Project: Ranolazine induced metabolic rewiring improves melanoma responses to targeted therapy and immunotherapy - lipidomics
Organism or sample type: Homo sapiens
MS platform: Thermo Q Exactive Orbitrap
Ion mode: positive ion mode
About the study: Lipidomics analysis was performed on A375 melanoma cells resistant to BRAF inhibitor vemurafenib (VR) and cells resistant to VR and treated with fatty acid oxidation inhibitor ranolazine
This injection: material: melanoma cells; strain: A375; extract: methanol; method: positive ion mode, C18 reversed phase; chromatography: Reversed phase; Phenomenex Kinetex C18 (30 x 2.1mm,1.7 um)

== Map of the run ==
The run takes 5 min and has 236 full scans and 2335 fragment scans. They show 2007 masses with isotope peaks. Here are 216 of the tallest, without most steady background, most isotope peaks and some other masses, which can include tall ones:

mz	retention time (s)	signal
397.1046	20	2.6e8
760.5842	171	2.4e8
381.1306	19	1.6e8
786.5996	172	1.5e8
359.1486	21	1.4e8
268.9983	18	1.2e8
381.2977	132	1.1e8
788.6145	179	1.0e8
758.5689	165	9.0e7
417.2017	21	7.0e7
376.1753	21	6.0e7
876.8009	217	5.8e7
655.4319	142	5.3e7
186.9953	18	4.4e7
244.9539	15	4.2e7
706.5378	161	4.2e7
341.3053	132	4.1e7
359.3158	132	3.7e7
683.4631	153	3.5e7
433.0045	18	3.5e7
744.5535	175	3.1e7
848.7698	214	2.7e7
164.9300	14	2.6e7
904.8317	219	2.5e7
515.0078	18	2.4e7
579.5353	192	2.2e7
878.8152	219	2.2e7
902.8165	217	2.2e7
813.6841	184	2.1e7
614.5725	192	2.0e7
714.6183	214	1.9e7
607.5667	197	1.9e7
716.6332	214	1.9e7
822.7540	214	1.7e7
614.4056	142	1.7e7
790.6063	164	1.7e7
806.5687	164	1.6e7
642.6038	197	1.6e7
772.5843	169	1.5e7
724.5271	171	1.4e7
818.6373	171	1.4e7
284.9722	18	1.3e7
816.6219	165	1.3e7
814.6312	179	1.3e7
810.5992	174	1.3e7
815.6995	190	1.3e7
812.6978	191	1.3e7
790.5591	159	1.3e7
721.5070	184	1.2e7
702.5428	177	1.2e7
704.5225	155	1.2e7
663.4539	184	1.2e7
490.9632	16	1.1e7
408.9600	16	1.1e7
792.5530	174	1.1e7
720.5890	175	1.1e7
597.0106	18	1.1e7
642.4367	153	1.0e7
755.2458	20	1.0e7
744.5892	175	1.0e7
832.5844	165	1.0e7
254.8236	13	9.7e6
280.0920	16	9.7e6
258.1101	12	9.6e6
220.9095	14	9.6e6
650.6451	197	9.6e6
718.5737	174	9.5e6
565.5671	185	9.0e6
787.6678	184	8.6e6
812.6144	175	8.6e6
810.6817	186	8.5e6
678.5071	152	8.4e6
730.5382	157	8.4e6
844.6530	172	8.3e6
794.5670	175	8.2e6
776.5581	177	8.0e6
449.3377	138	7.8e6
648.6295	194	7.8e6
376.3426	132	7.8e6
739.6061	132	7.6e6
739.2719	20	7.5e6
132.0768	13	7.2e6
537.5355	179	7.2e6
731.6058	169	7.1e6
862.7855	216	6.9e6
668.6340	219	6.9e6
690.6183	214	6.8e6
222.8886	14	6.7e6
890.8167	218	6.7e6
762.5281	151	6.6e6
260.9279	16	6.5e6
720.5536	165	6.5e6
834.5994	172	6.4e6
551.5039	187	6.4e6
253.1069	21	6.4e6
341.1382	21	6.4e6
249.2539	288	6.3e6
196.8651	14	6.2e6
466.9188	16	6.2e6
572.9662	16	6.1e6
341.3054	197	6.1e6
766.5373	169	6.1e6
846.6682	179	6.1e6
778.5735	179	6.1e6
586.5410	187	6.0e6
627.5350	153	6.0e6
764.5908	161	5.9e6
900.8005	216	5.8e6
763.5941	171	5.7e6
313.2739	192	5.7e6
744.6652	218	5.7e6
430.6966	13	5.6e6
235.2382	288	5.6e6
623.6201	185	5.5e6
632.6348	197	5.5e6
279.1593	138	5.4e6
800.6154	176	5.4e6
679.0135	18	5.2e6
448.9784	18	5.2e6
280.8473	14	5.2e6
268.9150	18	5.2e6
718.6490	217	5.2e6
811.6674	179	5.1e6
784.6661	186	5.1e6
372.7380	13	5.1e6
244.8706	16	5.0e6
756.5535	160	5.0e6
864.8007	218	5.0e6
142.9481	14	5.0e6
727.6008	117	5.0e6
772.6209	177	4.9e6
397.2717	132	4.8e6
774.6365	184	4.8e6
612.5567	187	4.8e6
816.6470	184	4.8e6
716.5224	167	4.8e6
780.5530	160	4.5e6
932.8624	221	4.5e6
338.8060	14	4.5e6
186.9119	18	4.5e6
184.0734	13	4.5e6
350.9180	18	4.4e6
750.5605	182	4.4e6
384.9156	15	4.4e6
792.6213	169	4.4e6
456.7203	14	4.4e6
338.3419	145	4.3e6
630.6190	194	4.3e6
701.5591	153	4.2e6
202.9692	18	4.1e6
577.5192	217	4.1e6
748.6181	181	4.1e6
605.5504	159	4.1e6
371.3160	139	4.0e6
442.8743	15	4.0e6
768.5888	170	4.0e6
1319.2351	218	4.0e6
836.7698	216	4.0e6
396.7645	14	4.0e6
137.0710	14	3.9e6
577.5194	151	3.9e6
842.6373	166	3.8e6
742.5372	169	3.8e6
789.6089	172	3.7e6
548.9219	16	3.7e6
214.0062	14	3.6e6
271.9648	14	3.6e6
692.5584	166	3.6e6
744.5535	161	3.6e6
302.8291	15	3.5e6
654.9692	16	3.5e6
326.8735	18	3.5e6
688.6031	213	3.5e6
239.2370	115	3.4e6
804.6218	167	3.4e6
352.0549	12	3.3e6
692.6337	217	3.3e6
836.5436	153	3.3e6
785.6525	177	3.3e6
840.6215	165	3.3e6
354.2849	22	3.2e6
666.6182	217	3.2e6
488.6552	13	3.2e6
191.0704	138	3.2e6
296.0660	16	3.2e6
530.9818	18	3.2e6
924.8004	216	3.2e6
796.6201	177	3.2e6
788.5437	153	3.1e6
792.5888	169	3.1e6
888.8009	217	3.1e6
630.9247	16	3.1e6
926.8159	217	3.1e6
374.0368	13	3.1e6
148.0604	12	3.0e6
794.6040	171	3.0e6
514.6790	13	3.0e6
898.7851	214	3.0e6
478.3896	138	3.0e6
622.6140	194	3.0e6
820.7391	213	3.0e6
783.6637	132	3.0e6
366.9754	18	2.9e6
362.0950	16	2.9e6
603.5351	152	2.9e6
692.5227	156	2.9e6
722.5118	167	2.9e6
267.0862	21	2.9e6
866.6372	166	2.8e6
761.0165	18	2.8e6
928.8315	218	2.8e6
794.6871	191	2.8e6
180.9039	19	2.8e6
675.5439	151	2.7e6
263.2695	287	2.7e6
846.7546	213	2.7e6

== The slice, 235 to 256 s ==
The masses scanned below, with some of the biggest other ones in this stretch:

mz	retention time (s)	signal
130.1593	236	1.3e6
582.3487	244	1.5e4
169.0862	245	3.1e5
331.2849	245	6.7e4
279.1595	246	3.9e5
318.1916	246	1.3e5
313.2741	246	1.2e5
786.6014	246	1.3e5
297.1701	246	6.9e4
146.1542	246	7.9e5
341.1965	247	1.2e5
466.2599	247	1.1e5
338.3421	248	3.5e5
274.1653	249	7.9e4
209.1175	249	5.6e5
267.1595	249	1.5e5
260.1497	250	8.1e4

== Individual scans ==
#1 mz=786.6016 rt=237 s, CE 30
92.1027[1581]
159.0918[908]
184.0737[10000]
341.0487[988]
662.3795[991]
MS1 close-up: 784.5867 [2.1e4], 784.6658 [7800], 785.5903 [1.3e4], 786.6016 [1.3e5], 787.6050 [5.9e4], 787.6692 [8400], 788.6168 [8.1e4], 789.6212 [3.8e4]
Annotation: [M+H]+ of PC 36:2, C44H84NO8P (rule-based lipid annotation).
Fragment ions: 184.0737 C5H15NO4P+

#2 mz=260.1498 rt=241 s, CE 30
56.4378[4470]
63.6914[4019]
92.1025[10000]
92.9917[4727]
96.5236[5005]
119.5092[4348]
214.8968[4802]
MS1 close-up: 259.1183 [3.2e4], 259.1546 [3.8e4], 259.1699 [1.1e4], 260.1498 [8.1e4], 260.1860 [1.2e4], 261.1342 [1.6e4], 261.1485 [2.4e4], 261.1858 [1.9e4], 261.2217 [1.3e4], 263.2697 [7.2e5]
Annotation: Tentative composition C12H22NO5+. Some main peaks are unassigned, so the spectrum may be mixed.

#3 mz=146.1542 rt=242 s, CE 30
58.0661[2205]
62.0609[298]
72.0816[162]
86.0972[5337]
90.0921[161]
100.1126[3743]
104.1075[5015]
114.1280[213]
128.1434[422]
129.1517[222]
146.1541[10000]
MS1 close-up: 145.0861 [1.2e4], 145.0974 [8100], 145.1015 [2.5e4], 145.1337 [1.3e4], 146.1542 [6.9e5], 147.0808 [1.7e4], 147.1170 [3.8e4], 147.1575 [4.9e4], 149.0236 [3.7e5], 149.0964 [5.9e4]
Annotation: Likely formula C8H19NO ([M+H]+, ion C8H20NO+). Estimated probability 0.90. Class: Organonitrogen compounds.
Fragment ions: 146.1541 precursor | 128.1434 C8H18N+ (loss of H2O) | 104.1075 C5H14NO+ (loss of C3H6) | 100.1126 C6H14N+ (loss of C2H6O) | 86.0972 C5H12N+ (loss of C3H8O) | 62.0609 C2H8NO+ (loss of C6H12) | 58.0661 C3H8N+ (loss of C5H12O)
Chance of each structure for C8H19NO [M+H]+: N-ethyl-N-propylpropan-1-amine oxide, CCC[N+]([O-])(CC)CCC 0.31 | CCCC[N+](C)([O-])CCC (in silico) 0.06 | something else 0.63

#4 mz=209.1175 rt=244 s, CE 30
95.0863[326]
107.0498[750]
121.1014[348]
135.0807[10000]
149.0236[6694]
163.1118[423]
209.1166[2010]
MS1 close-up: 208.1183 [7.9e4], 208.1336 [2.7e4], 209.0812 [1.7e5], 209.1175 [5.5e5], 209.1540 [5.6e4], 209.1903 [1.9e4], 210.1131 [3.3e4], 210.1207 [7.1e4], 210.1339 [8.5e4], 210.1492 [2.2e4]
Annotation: Composition C12H17O3+; not identified further. Possibly formed in the source. Estimated probability 0.99.
Fragment ions: 209.1166 precursor | 163.1118 C11H15O+ (loss of CH2O2) | 135.0807 C9H11O+ (loss of C3H6O2) | 107.0498 C7H7O+

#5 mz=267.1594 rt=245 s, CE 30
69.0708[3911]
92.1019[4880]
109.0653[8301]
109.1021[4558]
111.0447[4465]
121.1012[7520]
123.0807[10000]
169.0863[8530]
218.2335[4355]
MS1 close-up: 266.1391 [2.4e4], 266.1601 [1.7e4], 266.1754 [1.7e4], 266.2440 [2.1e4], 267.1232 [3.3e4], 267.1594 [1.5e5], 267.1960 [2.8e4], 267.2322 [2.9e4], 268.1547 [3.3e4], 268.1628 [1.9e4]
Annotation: Composition C15H23O4+; not identified further. Estimated probability 1.00.
Fragment ions: 169.0863 C9H13O3+ (loss of C6H10O) | 123.0807 C8H11O+ | 121.1012 C9H13+ | 111.0447 C6H7O2+ | 109.1021 C8H13+ | 109.0653 C7H9O+ | 69.0708 C5H9+

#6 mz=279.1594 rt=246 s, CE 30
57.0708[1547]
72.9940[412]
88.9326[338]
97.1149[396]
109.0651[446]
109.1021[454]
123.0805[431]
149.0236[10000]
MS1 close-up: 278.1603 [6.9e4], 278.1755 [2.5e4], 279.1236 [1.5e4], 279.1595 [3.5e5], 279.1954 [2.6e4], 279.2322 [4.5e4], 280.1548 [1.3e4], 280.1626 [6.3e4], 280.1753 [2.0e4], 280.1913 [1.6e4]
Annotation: Likely Dibutyl phthalate, CCCCOC(=O)c1ccccc1C(=O)OCCCC or a close isomer (C16H22O4, [M+H]+). Estimated probability 0.79. Class: Benzene and substituted derivatives.
Fragment ions: 149.0236 C8H5O3+ | 123.0805 C8H11O+ | 109.1021 C8H13+ | 109.0651 C7H9O+ | 57.0708 C4H9+

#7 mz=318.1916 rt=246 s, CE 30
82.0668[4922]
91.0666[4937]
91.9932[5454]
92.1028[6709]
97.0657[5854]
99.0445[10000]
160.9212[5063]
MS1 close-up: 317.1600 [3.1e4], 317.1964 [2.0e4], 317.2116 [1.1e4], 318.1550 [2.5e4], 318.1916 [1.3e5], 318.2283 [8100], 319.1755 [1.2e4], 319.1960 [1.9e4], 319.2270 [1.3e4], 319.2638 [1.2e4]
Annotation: Tentative composition C15H28NO6+. Some main peaks are unassigned, so the spectrum may be mixed.

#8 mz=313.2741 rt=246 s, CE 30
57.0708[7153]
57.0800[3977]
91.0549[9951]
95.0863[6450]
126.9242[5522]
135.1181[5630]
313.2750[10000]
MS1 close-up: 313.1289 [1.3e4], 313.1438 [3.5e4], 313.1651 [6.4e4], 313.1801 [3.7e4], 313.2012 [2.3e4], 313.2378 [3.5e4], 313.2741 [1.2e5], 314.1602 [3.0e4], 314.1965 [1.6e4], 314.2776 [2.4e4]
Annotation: Tentative composition C19H37O3+. Estimated probability 0.87. The spectrum may be mixed.
Fragment ions: 313.2750 precursor | 135.1181 C10H15+ | 95.0863 C7H11+ | 91.0549 C7H7+ | 57.0708 C4H9+
Chance of each structure for C19H36O3 [M+H]+: Methyl 12-oxooctadecanoate, CCCCCCC(=O)CCCCCCCCCCC(=O)OC 0.20 | Methyl 2-oxooctadecanoate, CCCCCCCCCCCCCCCCC(=O)C(=O)OC 0.09 | Octadecanoic acid, 8-oxo-, methyl ester, CCCCCCCCCCC(=O)CCCCCCC(=O)OC 0.08 | Methyl 9-oxooctadecanoate, CCCCCCCCCC(=O)CCCCCCCC(=O)OC 0.08 | something else 0.55

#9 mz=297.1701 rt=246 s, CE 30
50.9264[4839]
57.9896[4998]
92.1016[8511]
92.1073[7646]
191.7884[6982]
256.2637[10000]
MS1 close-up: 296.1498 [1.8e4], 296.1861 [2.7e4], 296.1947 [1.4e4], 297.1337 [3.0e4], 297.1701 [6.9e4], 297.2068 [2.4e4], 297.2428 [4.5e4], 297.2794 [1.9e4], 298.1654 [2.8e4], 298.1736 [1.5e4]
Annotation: Tentative composition C16H25O5+. Another ion of the same compound would help confirm this. Some main peaks are unassigned, so the spectrum may be mixed. The spectrum may be mixed.

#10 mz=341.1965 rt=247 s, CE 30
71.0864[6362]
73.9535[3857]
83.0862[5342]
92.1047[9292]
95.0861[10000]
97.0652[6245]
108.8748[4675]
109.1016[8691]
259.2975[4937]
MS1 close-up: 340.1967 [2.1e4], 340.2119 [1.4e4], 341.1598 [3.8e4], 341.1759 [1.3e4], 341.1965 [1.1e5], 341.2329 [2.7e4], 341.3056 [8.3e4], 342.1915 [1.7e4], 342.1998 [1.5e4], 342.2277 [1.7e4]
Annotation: Tentative composition C18H29O6+. This spectrum alone may not be enough to confirm it. Estimated probability 0.71. The spectrum may be mixed.
Fragment ions: 109.1016 C8H13+ | 97.0652 C6H9O+ | 95.0861 C7H11+ | 83.0862 C6H11+ | 71.0864 C5H11+

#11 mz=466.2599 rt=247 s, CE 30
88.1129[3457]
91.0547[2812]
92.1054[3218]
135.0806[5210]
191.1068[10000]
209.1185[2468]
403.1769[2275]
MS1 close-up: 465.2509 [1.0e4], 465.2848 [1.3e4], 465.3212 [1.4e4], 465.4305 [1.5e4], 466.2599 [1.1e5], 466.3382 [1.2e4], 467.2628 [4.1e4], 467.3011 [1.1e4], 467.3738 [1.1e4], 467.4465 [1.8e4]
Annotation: Composition C28H36NO5+; not identified further.

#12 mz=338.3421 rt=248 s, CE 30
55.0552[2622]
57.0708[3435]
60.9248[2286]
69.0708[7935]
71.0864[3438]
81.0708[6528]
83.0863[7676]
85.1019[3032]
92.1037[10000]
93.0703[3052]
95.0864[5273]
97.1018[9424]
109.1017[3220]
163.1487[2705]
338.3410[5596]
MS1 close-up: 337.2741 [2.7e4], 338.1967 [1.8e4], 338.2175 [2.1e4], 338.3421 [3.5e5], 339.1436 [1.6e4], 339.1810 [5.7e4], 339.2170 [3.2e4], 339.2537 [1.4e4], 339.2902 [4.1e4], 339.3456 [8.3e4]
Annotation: Fragments with one fitting formula: 109.1017 C8H13+, 97.1018 C7H13+, 95.0864 C7H11+, 93.0703 C7H9+, 85.1019 C6H13+, 83.0863 C6H11+, 81.0708 C6H9+, 71.0864 C5H11+, 69.0708 C5H9+, 57.0708 C4H9+, 55.0552 C4H7+.

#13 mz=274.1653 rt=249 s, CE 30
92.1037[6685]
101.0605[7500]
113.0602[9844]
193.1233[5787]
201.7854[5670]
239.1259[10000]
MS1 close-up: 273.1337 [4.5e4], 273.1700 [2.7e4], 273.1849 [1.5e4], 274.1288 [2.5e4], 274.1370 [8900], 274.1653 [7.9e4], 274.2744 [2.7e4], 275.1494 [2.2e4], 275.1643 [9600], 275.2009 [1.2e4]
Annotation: Likely formula C13H20O5 ([M+NH4]+, ion C13H24NO5+). Estimated probability 0.91. The spectrum may be mixed.
Fragment ions: 193.1233 C12H17O2+ | 113.0602 C6H9O2+ | 101.0605 C5H9O2+
Chance of each structure for C13H20O5 [M+NH4]+: CC1CC(C)(C2OC(=O)C(C)C(O)C2C)OC1=O 0.12 | something else 0.88

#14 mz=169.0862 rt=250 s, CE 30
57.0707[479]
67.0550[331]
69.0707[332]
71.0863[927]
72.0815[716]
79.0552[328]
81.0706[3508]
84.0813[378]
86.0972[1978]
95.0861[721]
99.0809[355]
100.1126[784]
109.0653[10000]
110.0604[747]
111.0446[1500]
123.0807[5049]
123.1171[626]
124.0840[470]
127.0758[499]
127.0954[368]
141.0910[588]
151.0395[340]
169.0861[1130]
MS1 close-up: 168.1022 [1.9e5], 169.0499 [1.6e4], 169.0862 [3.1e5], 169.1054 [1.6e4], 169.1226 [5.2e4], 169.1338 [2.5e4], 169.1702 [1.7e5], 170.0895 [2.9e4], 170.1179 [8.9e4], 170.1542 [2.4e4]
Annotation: Precursor loses CH2O2 to 123.0807, C2H4O2 to 109.0653. Fragments with one fitting formula: 111.0446 C6H7O2+, 109.0653 C7H9O+, 95.0861 C7H11+, 81.0706 C6H9+, 71.0863 C5H11+.

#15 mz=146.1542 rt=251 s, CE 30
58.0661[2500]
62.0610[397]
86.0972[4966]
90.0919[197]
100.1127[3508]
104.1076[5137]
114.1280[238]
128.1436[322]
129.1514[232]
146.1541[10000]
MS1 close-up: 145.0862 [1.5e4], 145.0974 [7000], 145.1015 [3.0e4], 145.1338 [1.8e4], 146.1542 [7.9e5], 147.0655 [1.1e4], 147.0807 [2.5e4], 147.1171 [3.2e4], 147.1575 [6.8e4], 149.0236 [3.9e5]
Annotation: Likely formula C8H19NO ([M+H]+, ion C8H20NO+). Estimated probability 0.90. Class: Organonitrogen compounds.
Fragment ions: 146.1541 precursor | 128.1436 C8H18N+ (loss of H2O) | 114.1280 C7H16N+ (loss of CH4O) | 104.1076 C5H14NO+ (loss of C3H6) | 100.1127 C6H14N+ (loss of C2H6O) | 86.0972 C5H12N+ (loss of C3H8O) | 62.0610 C2H8NO+ (loss of C6H12) | 58.0661 C3H8N+ (loss of C5H12O)
Chance of each structure for C8H19NO [M+H]+: N-ethyl-N-propylpropan-1-amine oxide, CCC[N+]([O-])(CC)CCC 0.31 | CCCC[N+](C)([O-])CCC (in silico) 0.06 | something else 0.63

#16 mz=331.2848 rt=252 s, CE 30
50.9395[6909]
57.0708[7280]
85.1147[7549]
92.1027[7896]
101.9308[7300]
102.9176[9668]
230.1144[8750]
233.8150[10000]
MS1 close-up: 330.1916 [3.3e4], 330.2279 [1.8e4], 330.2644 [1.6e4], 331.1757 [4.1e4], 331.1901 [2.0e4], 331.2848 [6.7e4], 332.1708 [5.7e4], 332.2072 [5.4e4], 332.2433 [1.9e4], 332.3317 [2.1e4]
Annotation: Tentative composition C19H39O4+. This scan alone may not settle the call. Some main peaks are unassigned, so the spectrum may be mixed. The spectrum may be mixed.

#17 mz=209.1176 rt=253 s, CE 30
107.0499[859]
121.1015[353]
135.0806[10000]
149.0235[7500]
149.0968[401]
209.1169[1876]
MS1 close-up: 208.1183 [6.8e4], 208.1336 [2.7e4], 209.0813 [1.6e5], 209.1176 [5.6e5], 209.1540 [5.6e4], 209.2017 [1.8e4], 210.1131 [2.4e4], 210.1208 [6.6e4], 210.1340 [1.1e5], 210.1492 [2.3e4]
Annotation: Composition C12H17O3+; not identified further. Estimated probability 0.99.
Fragment ions: 209.1169 precursor | 149.0968 C10H13O+ (loss of C2H4O2) | 135.0806 C9H11O+ (loss of C3H6O2) | 107.0499 C7H7O+

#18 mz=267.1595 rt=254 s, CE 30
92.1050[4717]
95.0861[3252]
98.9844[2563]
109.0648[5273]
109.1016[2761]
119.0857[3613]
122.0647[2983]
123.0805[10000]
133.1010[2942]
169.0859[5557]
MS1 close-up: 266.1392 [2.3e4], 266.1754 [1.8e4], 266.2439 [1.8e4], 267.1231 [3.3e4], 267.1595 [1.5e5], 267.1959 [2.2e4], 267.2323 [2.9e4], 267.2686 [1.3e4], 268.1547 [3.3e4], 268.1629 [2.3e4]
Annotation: Composition C15H23O4+; not identified further. Estimated probability 1.00.
Fragment ions: 133.1010 C10H13+ | 123.0805 C8H11O+ | 119.0857 C9H11+ | 109.1016 C8H13+ | 109.0648 C7H9O+ | 95.0861 C7H11+

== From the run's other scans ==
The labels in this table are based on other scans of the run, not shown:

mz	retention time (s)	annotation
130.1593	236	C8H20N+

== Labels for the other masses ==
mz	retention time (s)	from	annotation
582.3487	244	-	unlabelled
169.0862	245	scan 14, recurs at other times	unlabelled (perhaps background, or a peak's tail)
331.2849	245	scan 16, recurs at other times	tentatively C19H39O4+ (the spectrum may be mixed) (perhaps background, or a peak's tail)
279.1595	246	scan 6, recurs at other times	likely Dibutyl phthalate or an isomer, C16H22O4 [M+H]+, usually a lab contaminant (perhaps background, or a peak's tail)
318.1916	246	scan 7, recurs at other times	tentatively C15H28NO6+ (the spectrum may be mixed) (perhaps background, or a peak's tail)
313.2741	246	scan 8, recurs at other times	tentatively C19H37O3+ (the spectrum may be mixed) (perhaps background, or a peak's tail)
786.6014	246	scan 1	PC 36:2, C44H84NO8P [M+H]+
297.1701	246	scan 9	tentatively C16H25O5+ (the spectrum may be mixed)
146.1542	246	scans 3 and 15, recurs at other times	probably C8H19NO [M+H]+ (perhaps background, or a peak's tail)
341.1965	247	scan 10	tentatively C18H29O6+ (the spectrum may be mixed)
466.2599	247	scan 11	probably C28H36NO5+
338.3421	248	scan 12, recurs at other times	unlabelled (perhaps background, or a peak's tail)
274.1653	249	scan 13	probably C13H20O5 [M+NH4]+ (the spectrum may be mixed)
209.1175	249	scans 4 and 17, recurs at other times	C12H17O3+ (perhaps background, or a peak's tail)
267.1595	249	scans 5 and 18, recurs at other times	C15H23O4+ (perhaps background, or a peak's tail)
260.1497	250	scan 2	tentatively C12H22NO5+ (the spectrum may be mixed)